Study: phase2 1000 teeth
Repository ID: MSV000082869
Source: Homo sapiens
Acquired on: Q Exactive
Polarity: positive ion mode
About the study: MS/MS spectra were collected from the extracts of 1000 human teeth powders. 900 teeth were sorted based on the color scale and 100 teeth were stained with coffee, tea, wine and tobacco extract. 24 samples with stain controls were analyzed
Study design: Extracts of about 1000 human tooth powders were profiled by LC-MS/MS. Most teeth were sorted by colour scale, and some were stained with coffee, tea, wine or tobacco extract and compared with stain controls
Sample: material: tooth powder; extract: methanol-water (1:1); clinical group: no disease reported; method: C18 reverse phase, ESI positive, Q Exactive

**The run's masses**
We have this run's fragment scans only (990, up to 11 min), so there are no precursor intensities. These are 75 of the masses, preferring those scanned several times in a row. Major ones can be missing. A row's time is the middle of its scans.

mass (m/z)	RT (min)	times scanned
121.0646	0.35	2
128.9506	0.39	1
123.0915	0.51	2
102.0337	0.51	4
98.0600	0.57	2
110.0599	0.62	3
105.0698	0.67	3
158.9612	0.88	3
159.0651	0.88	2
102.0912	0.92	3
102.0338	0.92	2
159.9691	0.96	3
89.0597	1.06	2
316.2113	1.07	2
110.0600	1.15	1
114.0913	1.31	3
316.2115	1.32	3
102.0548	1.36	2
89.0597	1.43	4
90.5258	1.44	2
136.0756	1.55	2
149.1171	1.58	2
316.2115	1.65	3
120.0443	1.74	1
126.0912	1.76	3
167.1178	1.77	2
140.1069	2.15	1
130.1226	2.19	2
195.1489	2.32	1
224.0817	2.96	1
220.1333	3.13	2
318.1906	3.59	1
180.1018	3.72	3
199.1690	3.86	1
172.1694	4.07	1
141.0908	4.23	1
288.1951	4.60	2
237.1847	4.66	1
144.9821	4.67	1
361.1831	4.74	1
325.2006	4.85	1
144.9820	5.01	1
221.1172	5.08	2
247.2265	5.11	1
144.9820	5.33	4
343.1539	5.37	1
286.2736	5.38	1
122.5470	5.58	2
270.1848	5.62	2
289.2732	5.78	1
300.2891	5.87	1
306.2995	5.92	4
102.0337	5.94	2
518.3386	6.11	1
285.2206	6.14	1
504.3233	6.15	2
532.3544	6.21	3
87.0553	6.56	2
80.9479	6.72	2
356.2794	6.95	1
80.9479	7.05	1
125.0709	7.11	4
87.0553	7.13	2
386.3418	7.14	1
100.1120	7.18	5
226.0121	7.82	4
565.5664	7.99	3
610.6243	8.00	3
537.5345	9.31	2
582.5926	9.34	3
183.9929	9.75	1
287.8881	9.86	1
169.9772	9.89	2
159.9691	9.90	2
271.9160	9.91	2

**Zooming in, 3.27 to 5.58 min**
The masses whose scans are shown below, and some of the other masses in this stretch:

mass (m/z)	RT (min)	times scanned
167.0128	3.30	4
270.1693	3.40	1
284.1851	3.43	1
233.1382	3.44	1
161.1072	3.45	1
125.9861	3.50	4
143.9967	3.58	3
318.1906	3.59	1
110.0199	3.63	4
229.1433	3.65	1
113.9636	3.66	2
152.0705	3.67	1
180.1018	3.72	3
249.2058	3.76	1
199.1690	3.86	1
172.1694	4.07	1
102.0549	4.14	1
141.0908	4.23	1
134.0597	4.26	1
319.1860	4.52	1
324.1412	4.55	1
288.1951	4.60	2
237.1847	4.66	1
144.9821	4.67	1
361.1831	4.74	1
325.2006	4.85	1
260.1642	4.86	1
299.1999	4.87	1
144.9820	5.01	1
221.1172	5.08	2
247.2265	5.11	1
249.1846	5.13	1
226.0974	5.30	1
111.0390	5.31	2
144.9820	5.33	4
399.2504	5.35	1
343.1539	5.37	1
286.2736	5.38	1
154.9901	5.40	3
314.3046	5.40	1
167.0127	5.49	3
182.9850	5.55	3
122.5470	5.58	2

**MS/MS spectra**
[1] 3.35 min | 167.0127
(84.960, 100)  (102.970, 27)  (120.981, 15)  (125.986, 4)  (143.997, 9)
Likely inorganic or metal-containing ion.

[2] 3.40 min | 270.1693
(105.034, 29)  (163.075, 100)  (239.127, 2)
Composition C14H24NO4+; not identified further. A better scan would help confirm this. Much of the strong signal is not assigned to this ion.

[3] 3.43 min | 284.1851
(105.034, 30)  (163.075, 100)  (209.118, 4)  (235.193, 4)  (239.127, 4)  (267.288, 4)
Best ion formula, uncertain: C15H26NO4+. Much of the strong signal is not assigned to this ion.

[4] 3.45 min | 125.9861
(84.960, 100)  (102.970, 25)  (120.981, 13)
Likely calcium adduct ion: CaC3H4NO2+.

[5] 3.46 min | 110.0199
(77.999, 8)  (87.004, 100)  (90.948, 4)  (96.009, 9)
Likely inorganic or metal-containing ion.

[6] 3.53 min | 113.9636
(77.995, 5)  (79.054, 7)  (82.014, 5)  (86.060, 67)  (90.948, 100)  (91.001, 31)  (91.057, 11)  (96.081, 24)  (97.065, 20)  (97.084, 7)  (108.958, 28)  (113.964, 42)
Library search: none. No confident formula.

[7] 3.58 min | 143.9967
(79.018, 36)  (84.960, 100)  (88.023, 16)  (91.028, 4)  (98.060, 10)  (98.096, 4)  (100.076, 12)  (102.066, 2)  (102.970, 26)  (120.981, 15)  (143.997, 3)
Likely calcium adduct ion: CaC3H6NO3+.

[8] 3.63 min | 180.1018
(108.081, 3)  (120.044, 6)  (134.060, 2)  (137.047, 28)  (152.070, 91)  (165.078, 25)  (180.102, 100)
[M+H]+ of C10H13NO2; best candidate, uncertain: ethyl 4-(methylamino)benzoate, CCOC(=O)c1ccc(NC)cc1. Class: Benzene and substituted derivatives.
Assigned peaks:
120.044 = C7H6NO+ (C3H8O lost)
137.047 = C7H7NO2+•
152.070 = C8H10NO2+ (C2H4 lost)
165.078 = C9H11NO2+•
180.102 = C10H14NO2+ precursor
Chance of each structure for C10H13NO2 [M+H]+:
ethyl 4-(methylamino)benzoate, CCOC(=O)c1ccc(NC)cc1: 0.54
not listed: 0.46

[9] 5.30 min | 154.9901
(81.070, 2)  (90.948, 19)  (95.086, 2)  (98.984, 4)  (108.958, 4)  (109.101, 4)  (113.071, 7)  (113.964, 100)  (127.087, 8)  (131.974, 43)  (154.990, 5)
Likely inorganic or metal-containing ion.

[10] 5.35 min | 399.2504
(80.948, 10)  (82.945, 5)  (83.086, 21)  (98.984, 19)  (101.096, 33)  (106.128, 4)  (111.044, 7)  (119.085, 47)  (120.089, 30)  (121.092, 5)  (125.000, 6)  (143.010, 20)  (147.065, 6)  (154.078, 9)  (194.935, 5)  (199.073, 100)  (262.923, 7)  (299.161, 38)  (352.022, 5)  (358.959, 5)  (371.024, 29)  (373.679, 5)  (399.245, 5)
Likely Tri(butoxyethyl)phosphate, CCCCOCCOP(=O)(OCCOCCCC)OCCOCCCC (C18H39O7P, [M+H]+).
Assigned peaks:
83.086 = C6H11+
98.984 = H4O4P+
101.096 = C6H13O+
111.044 = C6H7O2+
119.085 = C9H11+
125.000 = C2H6O4P+
143.010 = C2H8O5P+
147.065 = C6H11O4+
199.073 = C6H16O5P+
299.161 = C12H28O6P+
Chance of each structure for C18H39O7P [M+H]+:
Tri(butoxyethyl)phosphate, CCCCOCCOP(=O)(OCCOCCCC)OCCOCCCC: 0.87
not listed: 0.13

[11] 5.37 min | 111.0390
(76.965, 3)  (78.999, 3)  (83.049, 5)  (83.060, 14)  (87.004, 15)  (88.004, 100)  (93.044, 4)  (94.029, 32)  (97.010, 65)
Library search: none. No confident formula.

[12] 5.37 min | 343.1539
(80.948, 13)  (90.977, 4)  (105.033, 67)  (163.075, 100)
[M+H]+ of C20H22O5; best candidate, uncertain: Di(propylene glycol) dibenzoate, CC(COCC(C)OC(=O)c1ccccc1)OC(=O)c1ccccc1.
Assigned peaks:
105.033 = C7H5O+
163.075 = C10H11O2+
Chance of each structure for C20H22O5 [M+H]+:
Di(propylene glycol) dibenzoate, CC(COCC(C)OC(=O)c1ccccc1)OC(=O)c1ccccc1: 0.60
2-(2-benzoyloxypropoxy)propyl benzoate, CC(COC(=O)c1ccccc1)OCC(C)OC(=O)c1ccccc1: 0.11
3-(3-benzoyloxypropoxy)propyl benzoate, O=C(OCCCOCCCOC(=O)c1ccccc1)c1ccccc1: 0.10
2-(1-benzoyloxypropan-2-yloxy)propyl benzoate, CC(COC(=O)c1ccccc1)OC(C)COC(=O)c1ccccc1: 0.09
not listed: 0.10

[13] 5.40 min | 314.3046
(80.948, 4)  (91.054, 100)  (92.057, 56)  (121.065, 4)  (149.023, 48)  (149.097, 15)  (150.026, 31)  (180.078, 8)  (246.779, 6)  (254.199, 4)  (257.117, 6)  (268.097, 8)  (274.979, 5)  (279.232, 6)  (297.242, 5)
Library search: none. No confident formula. By mass alone: 91.054 C7H7+. Often a marker: 91.054 (benzyl or tropylium); isomers are possible.

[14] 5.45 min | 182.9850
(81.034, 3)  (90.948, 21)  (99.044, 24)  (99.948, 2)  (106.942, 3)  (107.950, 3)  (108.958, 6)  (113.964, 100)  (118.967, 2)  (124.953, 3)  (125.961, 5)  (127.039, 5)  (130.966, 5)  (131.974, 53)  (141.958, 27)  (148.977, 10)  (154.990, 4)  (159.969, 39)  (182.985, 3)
Likely inorganic or metal-containing ion.

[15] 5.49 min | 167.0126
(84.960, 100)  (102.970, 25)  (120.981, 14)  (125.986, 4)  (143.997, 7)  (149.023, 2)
Likely inorganic or metal-containing ion.

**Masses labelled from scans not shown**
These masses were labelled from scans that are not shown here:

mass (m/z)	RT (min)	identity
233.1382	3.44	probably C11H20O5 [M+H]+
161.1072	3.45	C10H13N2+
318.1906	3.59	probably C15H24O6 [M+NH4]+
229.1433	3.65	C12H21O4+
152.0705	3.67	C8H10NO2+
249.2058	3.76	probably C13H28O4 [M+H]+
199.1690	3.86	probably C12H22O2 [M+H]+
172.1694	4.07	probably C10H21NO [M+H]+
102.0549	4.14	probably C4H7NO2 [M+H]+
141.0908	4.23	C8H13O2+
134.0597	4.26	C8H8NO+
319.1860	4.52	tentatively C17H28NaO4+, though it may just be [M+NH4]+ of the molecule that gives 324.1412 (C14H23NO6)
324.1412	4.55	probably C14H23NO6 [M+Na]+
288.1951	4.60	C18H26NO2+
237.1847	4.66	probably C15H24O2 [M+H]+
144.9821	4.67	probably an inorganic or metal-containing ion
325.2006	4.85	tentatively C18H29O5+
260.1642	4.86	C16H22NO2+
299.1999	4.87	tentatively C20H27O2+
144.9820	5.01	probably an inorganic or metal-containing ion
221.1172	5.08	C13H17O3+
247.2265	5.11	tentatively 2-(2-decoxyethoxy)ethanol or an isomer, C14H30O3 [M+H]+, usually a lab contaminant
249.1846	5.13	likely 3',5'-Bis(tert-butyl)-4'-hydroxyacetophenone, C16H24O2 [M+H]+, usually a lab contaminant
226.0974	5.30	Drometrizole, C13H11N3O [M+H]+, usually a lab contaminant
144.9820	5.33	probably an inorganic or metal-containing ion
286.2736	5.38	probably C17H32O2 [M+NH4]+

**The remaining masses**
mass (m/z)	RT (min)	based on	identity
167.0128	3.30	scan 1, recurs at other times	probably an inorganic or metal-containing ion (perhaps background, or a peak's tail)
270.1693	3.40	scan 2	probably C14H24NO4+ (the spectrum may be mixed)
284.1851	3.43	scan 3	tentatively C15H26NO4+ (the spectrum may be mixed)
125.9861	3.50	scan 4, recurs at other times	probably a calcium adduct ion (perhaps background, or a peak's tail)
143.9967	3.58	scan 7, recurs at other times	probably a calcium adduct ion (perhaps background, or a peak's tail)
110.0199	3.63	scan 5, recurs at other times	probably an inorganic or metal-containing ion (perhaps background, or a peak's tail)
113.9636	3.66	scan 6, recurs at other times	not assigned (perhaps background, or a peak's tail)
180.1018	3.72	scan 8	tentatively ethyl 4-(methylamino)benzoate, C10H13NO2 [M+H]+
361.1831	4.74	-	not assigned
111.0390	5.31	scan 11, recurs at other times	not assigned (perhaps background, or a peak's tail)
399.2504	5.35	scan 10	likely Tri(butoxyethyl)phosphate, C18H39O7P [M+H]+, usually a lab contaminant
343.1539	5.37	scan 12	tentatively Di(propylene glycol) dibenzoate, C20H22O5 [M+H]+, usually a lab contaminant
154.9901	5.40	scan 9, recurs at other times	probably an inorganic or metal-containing ion (perhaps background, or a peak's tail)
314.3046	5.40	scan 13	not assigned
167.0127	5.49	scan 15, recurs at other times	probably an inorganic or metal-containing ion (perhaps background, or a peak's tail)
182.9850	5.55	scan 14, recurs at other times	probably an inorganic or metal-containing ion (perhaps background, or a peak's tail)
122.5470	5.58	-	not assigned